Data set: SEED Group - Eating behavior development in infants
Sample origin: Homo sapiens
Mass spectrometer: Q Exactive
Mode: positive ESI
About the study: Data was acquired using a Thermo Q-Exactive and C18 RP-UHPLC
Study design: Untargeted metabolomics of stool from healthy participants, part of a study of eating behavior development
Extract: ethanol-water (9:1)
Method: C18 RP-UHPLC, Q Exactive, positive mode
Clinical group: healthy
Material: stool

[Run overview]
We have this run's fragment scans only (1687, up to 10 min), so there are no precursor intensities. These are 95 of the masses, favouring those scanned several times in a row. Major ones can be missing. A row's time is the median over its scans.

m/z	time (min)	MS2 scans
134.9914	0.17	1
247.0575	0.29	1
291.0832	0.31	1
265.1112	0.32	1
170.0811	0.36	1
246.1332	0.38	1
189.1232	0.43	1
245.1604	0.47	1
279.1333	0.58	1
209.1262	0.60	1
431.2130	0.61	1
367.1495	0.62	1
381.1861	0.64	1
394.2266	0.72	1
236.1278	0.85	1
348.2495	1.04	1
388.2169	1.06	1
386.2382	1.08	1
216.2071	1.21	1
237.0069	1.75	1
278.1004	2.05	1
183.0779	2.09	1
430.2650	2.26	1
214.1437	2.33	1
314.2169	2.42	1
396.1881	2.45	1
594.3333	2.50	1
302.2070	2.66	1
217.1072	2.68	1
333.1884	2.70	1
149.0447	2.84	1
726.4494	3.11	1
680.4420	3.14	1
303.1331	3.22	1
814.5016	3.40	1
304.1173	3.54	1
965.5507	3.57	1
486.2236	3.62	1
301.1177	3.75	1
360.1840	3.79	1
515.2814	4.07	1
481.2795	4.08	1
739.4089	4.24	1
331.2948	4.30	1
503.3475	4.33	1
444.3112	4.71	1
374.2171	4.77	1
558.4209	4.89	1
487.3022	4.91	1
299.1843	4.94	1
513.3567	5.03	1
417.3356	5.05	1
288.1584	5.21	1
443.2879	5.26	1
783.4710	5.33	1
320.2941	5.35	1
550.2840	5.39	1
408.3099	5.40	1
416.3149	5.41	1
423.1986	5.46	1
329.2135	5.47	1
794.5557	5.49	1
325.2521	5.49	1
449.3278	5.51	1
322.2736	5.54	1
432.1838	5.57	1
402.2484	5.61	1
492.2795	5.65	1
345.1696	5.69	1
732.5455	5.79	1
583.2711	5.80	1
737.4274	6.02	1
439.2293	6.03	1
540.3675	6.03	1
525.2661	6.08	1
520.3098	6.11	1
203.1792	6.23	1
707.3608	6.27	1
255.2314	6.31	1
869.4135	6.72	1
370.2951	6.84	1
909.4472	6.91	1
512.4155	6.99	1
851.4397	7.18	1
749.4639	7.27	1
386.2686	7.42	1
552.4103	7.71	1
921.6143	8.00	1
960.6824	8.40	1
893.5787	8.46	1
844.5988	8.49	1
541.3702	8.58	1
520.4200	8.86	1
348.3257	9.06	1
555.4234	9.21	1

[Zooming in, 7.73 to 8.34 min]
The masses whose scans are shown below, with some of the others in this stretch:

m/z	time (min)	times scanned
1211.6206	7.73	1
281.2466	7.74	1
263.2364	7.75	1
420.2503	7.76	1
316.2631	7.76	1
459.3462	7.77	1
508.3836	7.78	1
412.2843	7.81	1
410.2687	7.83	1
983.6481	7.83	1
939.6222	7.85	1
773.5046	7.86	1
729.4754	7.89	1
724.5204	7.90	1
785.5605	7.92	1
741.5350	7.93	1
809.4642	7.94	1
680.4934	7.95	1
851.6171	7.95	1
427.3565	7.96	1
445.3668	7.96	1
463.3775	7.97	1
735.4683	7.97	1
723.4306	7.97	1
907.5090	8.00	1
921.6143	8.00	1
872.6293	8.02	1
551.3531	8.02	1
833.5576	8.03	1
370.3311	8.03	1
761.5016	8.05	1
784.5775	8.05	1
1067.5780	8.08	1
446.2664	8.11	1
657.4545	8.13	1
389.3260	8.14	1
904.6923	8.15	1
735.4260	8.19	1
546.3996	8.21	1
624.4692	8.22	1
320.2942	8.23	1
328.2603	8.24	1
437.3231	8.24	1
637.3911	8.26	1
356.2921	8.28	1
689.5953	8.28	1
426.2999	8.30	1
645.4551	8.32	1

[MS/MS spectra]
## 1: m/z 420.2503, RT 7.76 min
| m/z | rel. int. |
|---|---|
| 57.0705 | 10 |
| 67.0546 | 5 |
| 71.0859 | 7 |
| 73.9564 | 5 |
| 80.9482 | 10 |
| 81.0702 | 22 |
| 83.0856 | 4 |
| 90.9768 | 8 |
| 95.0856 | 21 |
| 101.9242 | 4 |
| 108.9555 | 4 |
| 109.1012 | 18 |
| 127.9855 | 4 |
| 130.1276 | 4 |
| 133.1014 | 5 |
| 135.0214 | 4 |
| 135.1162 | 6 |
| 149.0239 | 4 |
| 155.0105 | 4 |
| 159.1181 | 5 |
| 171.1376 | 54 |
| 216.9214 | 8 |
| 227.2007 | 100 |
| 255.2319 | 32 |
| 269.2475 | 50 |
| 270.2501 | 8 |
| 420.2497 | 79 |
Small ions: 135.1162 C10H15+, 109.1012 C8H13+, 95.0856 C7H11+, 81.0702 C6H9+, 71.0859 C5H11+, 67.0546 C5H7+, 57.0705 C4H9+. Formula candidates: C20H39NO6P+, score 0.37.

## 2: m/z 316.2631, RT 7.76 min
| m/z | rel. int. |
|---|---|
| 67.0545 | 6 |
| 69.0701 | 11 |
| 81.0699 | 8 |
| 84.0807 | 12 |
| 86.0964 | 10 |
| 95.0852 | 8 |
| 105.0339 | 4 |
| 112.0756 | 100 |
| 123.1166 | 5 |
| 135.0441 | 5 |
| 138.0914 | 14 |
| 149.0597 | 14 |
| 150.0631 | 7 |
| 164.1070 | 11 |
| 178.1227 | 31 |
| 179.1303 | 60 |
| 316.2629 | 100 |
Formula candidates: C21H34NO+, score 0.75. Assuming C21H34NO+: fragments: 178.1227 C11H16NO+, 164.1070 C10H14NO+, 138.0914 C8H12NO+, 123.1166 C9H15+, 112.0756 C6H10NO+, 95.0852 C7H11+, 86.0964 C5H12N+, 84.0807 C5H10N+, 81.0699 C6H9+, 69.0701 C5H9+, 67.0545 C5H7+.

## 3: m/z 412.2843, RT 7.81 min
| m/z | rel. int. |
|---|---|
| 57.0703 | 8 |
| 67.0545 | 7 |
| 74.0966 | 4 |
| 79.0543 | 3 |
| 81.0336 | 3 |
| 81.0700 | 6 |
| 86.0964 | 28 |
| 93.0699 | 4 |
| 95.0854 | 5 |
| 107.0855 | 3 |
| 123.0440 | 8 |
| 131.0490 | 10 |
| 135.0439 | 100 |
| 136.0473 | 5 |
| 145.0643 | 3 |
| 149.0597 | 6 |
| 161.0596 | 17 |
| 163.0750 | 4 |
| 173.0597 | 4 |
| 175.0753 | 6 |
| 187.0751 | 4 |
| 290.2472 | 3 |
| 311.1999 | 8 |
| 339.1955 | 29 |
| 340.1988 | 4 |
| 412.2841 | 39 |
Putatively Brachystamide b (C26H37NO3, [M+H]+): CC(C)CNC(=O)C=CC=CCCCCCCCCC=Cc1ccc2c(c1)OCO2 Chain, branch and double-bond positions are not determined. (Organoheterocyclic compounds > Benzodioxoles).
Peak assignments:
  57.0703: C4H9+
  67.0545: C5H7+
  74.0966: C4H12N+
  79.0543: C6H7+
  81.0336: C5H5O+
  81.0700: C6H9+
  86.0964: C5H12N+
  93.0699: C7H9+
  95.0854: C7H11+
  107.0855: C8H11+
  123.0440: C7H7O2+
  131.0490: C9H7O+
  135.0439: C8H7O2+
  145.0643: C10H9O+
  149.0597: C9H9O2+
  161.0596: C10H9O2+
  163.0750: C10H11O2+
  173.0597: C11H9O2+
  175.0753: C11H11O2+
  187.0751: C12H11O2+
  290.2472: C19H32NO+
  311.1999: C21H27O2+
  339.1955: C22H27O3+ loss of C4H11N
  412.2841: C26H38NO3+ (precursor)

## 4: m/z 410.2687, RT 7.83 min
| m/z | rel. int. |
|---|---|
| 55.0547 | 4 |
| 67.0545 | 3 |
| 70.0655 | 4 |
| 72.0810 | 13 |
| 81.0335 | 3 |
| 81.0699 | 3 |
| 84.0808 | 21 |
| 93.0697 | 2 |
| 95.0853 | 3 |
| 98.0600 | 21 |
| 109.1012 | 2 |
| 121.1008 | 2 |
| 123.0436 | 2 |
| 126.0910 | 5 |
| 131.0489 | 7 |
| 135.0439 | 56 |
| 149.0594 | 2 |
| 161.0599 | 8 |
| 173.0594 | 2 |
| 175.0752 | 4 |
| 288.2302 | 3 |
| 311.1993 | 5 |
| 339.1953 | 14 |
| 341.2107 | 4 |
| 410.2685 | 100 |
Level 3: related to the [M+H]+ ion of Brachystamide b, CC(C)CNC(=O)C=CC=CCCCCCCCCC=Cc1ccc2c(c1)OCO2, with -H2 (-2.0157 Da). Ion C26H36NO3+, neutral C26H35NO3. The formula is firmer than the structure.
Peak assignments:
  55.0547: C4H7+
  67.0545: C5H7+
  72.0810: C4H10N+
  81.0335: C5H5O+
  81.0699: C6H9+
  84.0808: C5H10N+
  93.0697: C7H9+
  95.0853: C7H11+
  109.1012: C8H13+
  121.1008: C9H13+
  123.0436: C7H7O2+
  126.0910: C7H12NO+
  131.0489: C9H7O+
  135.0439: C8H7O2+
  149.0594: C9H9O2+
  161.0599: C10H9O2+
  173.0594: C11H9O2+
  175.0752: C11H11O2+
  311.1993: C21H27O2+ loss of C5H9NO
  339.1953: C22H27O3+ loss of C4H9N
  410.2685: C26H36NO3+ (precursor)

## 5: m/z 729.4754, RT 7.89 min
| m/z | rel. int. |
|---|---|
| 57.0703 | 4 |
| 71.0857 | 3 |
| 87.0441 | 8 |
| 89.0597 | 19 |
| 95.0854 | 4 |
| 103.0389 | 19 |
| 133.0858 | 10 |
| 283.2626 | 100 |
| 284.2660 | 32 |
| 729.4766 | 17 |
Likely formula C37H70O12 ([M+Na]+, ion C37H70NaO12+). Another ion of the same compound would help confirm this.
Peak assignments:
  87.0441: C4H7O2+
  89.0597: C4H9O2+
  103.0389: C4H7O3+
  133.0858: C6H13O3+
  283.2626: C18H35O2+
  729.4766: C37H70NaO12+ (precursor)

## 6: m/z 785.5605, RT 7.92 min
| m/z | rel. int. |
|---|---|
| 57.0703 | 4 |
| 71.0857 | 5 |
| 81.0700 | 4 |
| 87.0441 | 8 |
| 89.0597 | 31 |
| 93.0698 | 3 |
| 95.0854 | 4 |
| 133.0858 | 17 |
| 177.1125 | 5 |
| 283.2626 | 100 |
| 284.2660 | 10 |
[M+H]+ of C40H80O14; probably CCCCCCCCCCCCCCCC(=O)OCCOCCOCCOCCOCCOCCOCCOCCOCCOCCOCCOCCO or a near isomer.
Peak assignments:
  57.0703: C4H9+
  71.0857: C5H11+
  87.0441: C4H7O2+
  89.0597: C4H9O2+
  133.0858: C6H13O3+
  177.1125: C8H17O4+
  283.2626: C18H35O2+

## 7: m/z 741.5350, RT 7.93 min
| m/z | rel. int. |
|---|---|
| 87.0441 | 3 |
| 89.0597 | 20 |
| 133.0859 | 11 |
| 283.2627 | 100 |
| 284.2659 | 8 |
[M+H]+ of C38H76O13; probably CCCCCCCCCCCCCCCC(=O)OCCOCCOCCOCCOCCOCCOCCOCCOCCOCCOCCO or a near isomer.
Peak assignments:
  89.0597: C4H9O2+
  133.0859: C6H13O3+
  283.2627: C18H35O2+

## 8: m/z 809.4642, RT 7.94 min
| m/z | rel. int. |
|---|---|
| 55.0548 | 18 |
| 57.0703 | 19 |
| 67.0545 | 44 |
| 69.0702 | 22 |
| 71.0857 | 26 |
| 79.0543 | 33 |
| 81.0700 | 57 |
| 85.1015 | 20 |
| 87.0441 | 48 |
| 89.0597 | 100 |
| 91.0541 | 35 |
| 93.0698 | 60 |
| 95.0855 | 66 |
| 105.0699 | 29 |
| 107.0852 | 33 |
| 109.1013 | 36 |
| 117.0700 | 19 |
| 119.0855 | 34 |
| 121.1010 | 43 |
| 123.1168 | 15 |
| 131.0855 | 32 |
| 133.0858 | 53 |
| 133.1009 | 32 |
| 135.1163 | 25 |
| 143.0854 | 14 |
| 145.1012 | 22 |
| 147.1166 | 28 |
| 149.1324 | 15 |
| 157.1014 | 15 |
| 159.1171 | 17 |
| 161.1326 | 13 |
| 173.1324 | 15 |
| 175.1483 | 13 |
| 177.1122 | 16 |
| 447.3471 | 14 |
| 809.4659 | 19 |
Small ions: 173.1324 C13H17+, 161.1326 C12H17+, 159.1171 C12H15+, 157.1014 C12H13+, 149.1324 C11H17+, 147.1166 C11H15+, 145.1012 C11H13+, 143.0854 C11H11+, 135.1163 C10H15+, 133.1009 C10H13+, 131.0855 C10H11+, 123.1168 C9H15+, 121.1010 C9H13+, 119.0855 C9H11+, 117.0700 C9H9+, 109.1013 C8H13+, 107.0852 C8H11+, 105.0699 C8H9+, 95.0855 C7H11+, 93.0698 C7H9+, 91.0541 C7H7+, 89.0597 C4H9O2+, 87.0441 C4H7O2+, 85.1015 C6H13+, 81.0700 C6H9+, 79.0543 C6H7+, 71.0857 C5H11+, 69.0702 C5H9+, 67.0545 C5H7+, 57.0703 C4H9+, 55.0548 C4H7+. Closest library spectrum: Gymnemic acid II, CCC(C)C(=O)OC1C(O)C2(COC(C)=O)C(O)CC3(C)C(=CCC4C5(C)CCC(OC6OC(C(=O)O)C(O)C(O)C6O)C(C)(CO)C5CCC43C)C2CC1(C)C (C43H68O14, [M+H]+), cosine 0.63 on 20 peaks; too weak to name it.

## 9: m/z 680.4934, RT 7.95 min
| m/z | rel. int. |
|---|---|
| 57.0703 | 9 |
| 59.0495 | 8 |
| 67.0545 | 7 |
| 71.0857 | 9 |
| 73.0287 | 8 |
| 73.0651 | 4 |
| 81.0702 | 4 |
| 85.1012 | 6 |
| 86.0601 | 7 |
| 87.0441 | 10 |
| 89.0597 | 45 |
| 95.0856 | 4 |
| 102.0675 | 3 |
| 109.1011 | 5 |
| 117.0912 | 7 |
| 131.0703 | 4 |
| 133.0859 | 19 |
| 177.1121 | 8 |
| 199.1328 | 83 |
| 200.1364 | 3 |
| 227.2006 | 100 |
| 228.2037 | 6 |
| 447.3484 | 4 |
Likely formula C35H66O11 ([M+NH4]+, ion C35H70NO11+).
Peak assignments:
  57.0703: C4H9+
  59.0495: C3H7O+
  67.0545: C5H7+
  71.0857: C5H11+
  73.0287: C3H5O2+
  73.0651: C4H9O+
  85.1012: C6H13+
  87.0441: C4H7O2+
  89.0597: C4H9O2+
  95.0856: C7H11+
  109.1011: C8H13+
  117.0912: C6H13O2+
  133.0859: C6H13O3+
  177.1121: C8H17O4+
  199.1328: C11H19O3+
  227.2006: C14H27O2+

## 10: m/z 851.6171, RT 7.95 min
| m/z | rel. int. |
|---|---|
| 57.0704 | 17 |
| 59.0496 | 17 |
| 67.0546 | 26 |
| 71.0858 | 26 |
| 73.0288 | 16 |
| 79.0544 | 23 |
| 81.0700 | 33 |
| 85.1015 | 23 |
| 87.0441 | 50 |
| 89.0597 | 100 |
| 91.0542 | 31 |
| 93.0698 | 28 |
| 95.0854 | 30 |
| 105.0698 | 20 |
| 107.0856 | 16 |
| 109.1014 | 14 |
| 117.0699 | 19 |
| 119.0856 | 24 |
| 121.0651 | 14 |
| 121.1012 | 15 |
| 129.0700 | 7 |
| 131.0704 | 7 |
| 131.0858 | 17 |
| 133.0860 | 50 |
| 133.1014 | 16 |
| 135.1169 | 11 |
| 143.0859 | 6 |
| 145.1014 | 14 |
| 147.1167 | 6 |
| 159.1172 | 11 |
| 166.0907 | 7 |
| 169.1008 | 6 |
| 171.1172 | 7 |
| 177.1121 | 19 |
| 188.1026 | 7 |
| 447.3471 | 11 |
Ion formula probably C54H84NaO6+. Another ion of the same compound would help confirm this.
Peak assignments:
  57.0704: C4H9+
  59.0496: C3H7O+
  67.0546: C5H7+
  71.0858: C5H11+
  73.0288: C3H5O2+
  79.0544: C6H7+
  81.0700: C6H9+
  85.1015: C6H13+
  87.0441: C4H7O2+
  91.0542: C7H7+
  93.0698: C7H9+
  95.0854: C7H11+
  105.0698: C8H9+
  107.0856: C8H11+
  109.1014: C8H13+
  117.0699: C9H9+
  119.0856: C9H11+
  121.0651: C8H9O+
  121.1012: C9H13+
  129.0700: C10H9+
  131.0704: C6H11O3+
  131.0858: C10H11+
  133.1014: C10H13+
  135.1169: C10H15+
  143.0859: C11H11+
  145.1014: C11H13+
  147.1167: C11H15+
  159.1172: C12H15+
  169.1008: C13H13+
  171.1172: C13H15+
  447.3471: C28H47O4+

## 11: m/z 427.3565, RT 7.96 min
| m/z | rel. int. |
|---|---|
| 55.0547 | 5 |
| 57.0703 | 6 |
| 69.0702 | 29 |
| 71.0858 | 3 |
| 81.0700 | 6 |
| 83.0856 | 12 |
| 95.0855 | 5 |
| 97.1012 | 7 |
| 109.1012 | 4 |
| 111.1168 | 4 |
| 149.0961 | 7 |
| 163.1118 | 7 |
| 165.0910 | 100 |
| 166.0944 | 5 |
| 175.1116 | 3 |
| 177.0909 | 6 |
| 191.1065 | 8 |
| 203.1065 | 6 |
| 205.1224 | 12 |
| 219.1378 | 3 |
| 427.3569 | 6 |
Likely formula C29H46O2 ([M+H]+, ion C29H47O2+). Class: Prenol lipids.
Structure candidates for C29H46O2 [M+H]+, most likely first:
  CC(C)=CCCC(C)=CCCC(C)CCCC1(C)CCc2c(C)c(O)c(C)c(C)c2O1: 0.49
  not listed: 0.51
Peak assignments:
  55.0547: C4H7+
  57.0703: C4H9+
  69.0702: C5H9+
  81.0700: C6H9+
  83.0856: C6H11+
  95.0855: C7H11+
  97.1012: C7H13+
  111.1168: C8H15+
  149.0961: C10H13O+
  163.1118: C11H15O+
  165.0910: C10H13O2+
  177.0909: C11H13O2+
  191.1065: C12H15O2+
  203.1065: C13H15O2+
  205.1224: C13H17O2+
  427.3569: C29H47O2+ (precursor)

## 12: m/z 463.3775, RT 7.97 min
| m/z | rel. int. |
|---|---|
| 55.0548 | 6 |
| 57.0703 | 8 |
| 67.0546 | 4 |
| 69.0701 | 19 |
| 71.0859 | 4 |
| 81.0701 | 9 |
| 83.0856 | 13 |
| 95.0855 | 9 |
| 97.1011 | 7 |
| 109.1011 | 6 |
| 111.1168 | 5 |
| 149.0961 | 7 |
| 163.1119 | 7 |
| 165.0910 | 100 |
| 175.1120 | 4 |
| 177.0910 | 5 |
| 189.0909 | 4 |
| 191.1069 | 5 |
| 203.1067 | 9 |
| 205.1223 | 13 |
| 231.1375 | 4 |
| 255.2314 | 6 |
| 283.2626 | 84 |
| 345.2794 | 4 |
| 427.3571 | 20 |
[M+H]+ of C29H50O4; a weak lead is Cc1c(C)c2c(c(C)c1O)CCC(C)(CCCC(C)CCCC(C)(O)CCCC(C)(C)O)O2 or something close to it. Class: Prenol lipids.
Structure candidates for C29H50O4 [M+H]+, most likely first:
  Cc1c(C)c2c(c(C)c1O)CCC(C)(CCCC(C)CCCC(C)(O)CCCC(C)(C)O)O2: 0.15
  Cc1c(C)c2c(c(C)c1O)CCC(C)(CCCC(C)CC(O)CC(C)CCCC(C)(C)O)O2: 0.05
  not listed: 0.80
Peak assignments:
  55.0548: C4H7+
  57.0703: C4H9+
  67.0546: C5H7+
  69.0701: C5H9+
  71.0859: C5H11+
  81.0701: C6H9+
  83.0856: C6H11+
  95.0855: C7H11+
  97.1011: C7H13+
  109.1011: C8H13+
  111.1168: C8H15+
  149.0961: C10H13O+
  163.1119: C11H15O+
  165.0910: C10H13O2+
  177.0910: C11H13O2+
  191.1069: C12H15O2+
  203.1067: C13H15O2+
  205.1223: C13H17O2+
  255.2314: C16H31O2+
  283.2626: C18H35O2+
  345.2794: C23H37O2+
  427.3571: C29H47O2+ loss of 2 H2O

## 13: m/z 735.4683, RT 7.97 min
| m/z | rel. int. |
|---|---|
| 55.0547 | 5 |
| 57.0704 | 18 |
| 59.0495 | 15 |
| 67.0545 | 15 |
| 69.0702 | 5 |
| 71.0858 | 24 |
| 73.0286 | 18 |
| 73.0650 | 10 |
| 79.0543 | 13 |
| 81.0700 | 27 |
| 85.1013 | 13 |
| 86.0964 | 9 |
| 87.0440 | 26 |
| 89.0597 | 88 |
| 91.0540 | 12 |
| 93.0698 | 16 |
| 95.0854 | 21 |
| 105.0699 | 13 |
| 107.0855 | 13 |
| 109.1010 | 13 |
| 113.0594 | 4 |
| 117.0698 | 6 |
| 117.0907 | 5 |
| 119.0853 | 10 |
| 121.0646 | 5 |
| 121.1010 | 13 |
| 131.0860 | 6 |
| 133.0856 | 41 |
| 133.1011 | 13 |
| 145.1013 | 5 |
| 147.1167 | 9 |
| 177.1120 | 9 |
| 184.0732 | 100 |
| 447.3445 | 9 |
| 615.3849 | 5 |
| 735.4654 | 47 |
Small ions: 147.1167 C11H15+, 133.1011 C10H13+, 131.0860 C10H11+, 121.1010 C9H13+, 119.0853 C9H11+, 117.0698 C9H9+, 109.1010 C8H13+, 107.0855 C8H11+, 105.0699 C8H9+, 95.0854 C7H11+, 93.0698 C7H9+, 91.0540 C7H7+, 89.0597 C4H9O2+, 87.0440 C4H7O2+, 86.0964 C5H12N+, 85.1013 C6H13+, 81.0700 C6H9+, 79.0543 C6H7+, 73.0650 C4H9O+, 73.0286 C3H5O2+, 71.0858 C5H11+, 69.0702 C5H9+, 67.0545 C5H7+, 59.0495 C3H7O+, 57.0704 C4H9+. Formula candidates: C41H67O11+, score 0.46.

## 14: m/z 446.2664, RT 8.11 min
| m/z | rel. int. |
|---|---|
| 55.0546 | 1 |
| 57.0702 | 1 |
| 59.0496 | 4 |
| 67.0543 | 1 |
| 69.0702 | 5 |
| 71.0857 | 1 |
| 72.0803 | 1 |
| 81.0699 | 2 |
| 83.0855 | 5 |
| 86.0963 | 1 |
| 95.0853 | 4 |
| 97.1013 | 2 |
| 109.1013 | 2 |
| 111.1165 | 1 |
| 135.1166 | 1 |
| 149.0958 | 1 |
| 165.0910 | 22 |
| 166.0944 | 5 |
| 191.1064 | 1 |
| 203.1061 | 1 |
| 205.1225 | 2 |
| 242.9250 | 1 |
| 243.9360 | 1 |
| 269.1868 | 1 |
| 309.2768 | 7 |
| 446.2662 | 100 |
Small ions: 135.1166 C10H15+, 109.1013 C8H13+, 97.1013 C7H13+, 95.0853 C7H11+, 86.0963 C5H12N+, 83.0855 C6H11+, 81.0699 C6H9+, 71.0857 C5H11+, 69.0702 C5H9+, 59.0496 C3H7O+, 57.0702 C4H9+, 55.0546 C4H7+.

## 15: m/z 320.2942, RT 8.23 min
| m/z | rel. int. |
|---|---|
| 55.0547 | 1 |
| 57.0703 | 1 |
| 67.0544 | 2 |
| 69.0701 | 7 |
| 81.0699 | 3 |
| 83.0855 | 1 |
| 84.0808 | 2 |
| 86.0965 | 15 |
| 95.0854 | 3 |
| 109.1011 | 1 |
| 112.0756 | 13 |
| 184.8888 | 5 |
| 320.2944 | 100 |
A weak lead: FA 16:2 amide of piperidine, C21H37NO, [M+H]+.
Peak assignments:
  55.0547: C4H7+
  57.0703: C4H9+
  67.0544: C5H7+
  69.0701: C5H9+
  81.0699: C6H9+
  83.0855: C6H11+
  84.0808: C5H10N+
  86.0965: C5H12N+
  95.0854: C7H11+
  109.1011: C8H13+
  112.0756: C6H10NO+
  320.2944: C21H38NO+ (precursor)

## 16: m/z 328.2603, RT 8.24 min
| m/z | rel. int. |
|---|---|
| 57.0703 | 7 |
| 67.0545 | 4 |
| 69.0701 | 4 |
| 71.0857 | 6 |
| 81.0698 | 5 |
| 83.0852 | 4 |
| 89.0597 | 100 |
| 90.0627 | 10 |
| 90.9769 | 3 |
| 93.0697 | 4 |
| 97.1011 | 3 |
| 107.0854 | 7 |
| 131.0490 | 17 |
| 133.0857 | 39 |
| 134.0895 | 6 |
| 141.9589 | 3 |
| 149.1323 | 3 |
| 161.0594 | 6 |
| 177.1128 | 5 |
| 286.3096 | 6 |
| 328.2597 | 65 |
Small ions: 107.0854 C8H11+, 89.0597 C4H9O2+, 81.0698 C6H9+, 71.0857 C5H11+, 57.0703 C4H9+.

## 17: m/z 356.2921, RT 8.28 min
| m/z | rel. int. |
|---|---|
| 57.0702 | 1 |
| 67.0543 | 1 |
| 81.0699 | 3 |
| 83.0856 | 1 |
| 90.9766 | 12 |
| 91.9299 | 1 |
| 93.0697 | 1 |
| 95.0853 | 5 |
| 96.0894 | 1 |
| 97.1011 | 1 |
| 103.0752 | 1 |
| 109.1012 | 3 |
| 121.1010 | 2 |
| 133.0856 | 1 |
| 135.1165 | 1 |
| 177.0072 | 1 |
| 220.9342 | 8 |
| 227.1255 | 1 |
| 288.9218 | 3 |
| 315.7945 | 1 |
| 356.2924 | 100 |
Ion formula C22H39NNaO+; adduct and structure open. Another ion of the same compound would help confirm this.

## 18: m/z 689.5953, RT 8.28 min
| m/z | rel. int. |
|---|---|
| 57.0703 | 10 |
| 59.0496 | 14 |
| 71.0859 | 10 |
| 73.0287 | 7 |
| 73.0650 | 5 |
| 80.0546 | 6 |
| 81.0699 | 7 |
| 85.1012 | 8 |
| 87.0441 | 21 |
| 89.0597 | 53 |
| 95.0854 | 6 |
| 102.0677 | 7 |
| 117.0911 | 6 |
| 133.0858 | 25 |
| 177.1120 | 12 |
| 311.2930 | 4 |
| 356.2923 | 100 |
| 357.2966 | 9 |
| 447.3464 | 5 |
A weak lead: FA 18:3 amide of isobutylamine, C22H39NO, [2M+Na]+. Another ion of the same compound would help confirm this.
Peak assignments:
  57.0703: C4H9+
  59.0496: C3H7O+
  71.0859: C5H11+
  73.0287: C3H5O2+
  73.0650: C4H9O+
  81.0699: C6H9+
  85.1012: C6H13+
  87.0441: C4H7O2+
  95.0854: C7H11+
  117.0911: C6H13O2+
  311.2930: C20H39O2+
  356.2923: C22H39NNaO+

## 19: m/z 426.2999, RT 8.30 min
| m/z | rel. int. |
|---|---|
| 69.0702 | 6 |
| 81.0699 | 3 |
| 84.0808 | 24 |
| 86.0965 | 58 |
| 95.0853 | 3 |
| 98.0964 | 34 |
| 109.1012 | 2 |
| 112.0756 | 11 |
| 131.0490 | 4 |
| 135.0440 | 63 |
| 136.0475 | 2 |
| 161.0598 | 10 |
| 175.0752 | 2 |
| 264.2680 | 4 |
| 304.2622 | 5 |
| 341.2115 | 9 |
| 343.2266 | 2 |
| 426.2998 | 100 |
Likely formula C27H39NO3 ([M+H]+, ion C27H40NO3+). Class: Benzodioxoles.
Structure candidates for C27H39NO3 [M+H]+, most likely first:
  O=C(C=CCCCCCCCCCCC=Cc1ccc2c(c1)OCO2)N1CCCCC1 (in silico): 0.17
  not listed: 0.83
Peak assignments:
  69.0702: C5H9+
  81.0699: C6H9+
  84.0808: C5H10N+
  86.0965: C5H12N+
  95.0853: C7H11+
  98.0964: C6H12N+
  112.0756: C6H10NO+
  131.0490: C9H7O+
  135.0440: C8H7O2+
  161.0598: C10H9O2+
  264.2680: C18H34N+
  304.2622: C20H34NO+
  341.2115: C22H29O3+ loss of C5H11N
  426.2998: C27H40NO3+ (precursor)

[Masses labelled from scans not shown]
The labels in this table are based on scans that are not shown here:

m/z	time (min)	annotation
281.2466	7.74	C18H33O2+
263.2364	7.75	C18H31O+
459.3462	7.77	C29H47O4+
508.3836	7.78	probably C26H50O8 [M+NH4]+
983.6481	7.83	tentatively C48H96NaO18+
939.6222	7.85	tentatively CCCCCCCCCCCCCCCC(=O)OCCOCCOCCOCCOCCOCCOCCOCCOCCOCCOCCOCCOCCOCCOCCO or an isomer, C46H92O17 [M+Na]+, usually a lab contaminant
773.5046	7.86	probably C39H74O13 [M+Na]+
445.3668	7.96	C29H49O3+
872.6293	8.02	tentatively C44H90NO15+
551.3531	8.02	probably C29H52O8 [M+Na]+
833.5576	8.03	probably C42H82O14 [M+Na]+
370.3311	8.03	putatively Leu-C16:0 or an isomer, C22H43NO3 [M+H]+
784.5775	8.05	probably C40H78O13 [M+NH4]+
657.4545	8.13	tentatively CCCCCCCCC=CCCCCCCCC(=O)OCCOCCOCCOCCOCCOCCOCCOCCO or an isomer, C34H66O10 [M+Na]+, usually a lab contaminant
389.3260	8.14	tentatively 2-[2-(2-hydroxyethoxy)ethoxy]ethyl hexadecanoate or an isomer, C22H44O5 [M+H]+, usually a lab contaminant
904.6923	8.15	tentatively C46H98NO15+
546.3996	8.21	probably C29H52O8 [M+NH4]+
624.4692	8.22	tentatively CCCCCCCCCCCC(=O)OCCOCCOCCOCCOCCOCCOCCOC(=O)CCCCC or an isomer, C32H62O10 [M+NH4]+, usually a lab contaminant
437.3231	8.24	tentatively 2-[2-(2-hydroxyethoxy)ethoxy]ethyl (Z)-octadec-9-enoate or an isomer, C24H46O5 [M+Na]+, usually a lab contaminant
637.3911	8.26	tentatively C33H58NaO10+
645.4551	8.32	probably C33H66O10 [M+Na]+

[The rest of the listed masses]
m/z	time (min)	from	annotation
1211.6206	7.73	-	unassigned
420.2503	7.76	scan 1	unassigned
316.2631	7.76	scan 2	unassigned
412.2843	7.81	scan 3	putatively Brachystamide b or an isomer, C26H37NO3 [M+H]+
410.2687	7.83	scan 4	probably C26H35NO3 [M+H]+
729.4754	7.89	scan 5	probably C37H70O12 [M+Na]+
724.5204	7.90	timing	probably [M+NH4]+ of the molecule that gives 729.4754 (C37H70O12)
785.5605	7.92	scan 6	likely CCCCCCCCCCCCCCCC(=O)OCCOCCOCCOCCOCCOCCOCCOCCOCCOCCOCCOCCO or an isomer, C40H80O14 [M+H]+, usually a lab contaminant
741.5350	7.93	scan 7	likely CCCCCCCCCCCCCCCC(=O)OCCOCCOCCOCCOCCOCCOCCOCCOCCOCCOCCO or an isomer, C38H76O13 [M+H]+, usually a lab contaminant
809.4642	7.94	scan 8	unassigned
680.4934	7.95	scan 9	probably C35H66O11 [M+NH4]+
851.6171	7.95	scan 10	tentatively C54H84NaO6+
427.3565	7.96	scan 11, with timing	probably [M+H-2H2O]+ of the molecule that gives 463.3775 (C29H50O4)
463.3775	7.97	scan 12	tentatively Cc1c(C)c2c(c(C)c1O)CCC(C)(CCCC(C)CCCC(C)(O)CCCC(C)(C)O)O2 or an isomer, C29H50O4 [M+H]+
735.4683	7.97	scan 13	unassigned
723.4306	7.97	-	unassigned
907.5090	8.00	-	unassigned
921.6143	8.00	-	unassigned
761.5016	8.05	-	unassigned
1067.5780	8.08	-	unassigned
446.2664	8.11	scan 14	unassigned
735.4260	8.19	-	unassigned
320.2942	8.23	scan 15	tentatively FA 16:2 amide of piperidine, C21H37NO [M+H]+
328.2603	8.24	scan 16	unassigned
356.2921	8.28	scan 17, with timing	probably [M+Na]+ of the molecule that gives 689.5953 (tentatively FA 18:3 amide of isobutylamine)
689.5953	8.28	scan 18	tentatively FA 18:3 amide of isobutylamine, C22H39NO [2M+Na]+
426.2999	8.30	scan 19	probably C27H39NO3 [M+H]+

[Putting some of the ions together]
- At 7.89 min, 2 masses probably come from one molecule, C37H70O12: 729.4754 [M+Na]+ and 724.5204 [M+NH4]+.
- At 7.97 min, 2 masses probably come from one molecule, tentatively Cc1c(C)c2c(c(C)c1O)CCC(C)(CCCC(C)CCCC(C)(O)CCCC(C)(C)O)O2 or an isomer (C29H50O4): 463.3775 [M+H]+ and 427.3565 [M+H-2H2O]+.
- At 8.28 min, 2 masses probably come from one molecule, tentatively FA 18:3 amide of isobutylamine (C22H39NO): 689.5953 [2M+Na]+ and 356.2921 [M+Na]+.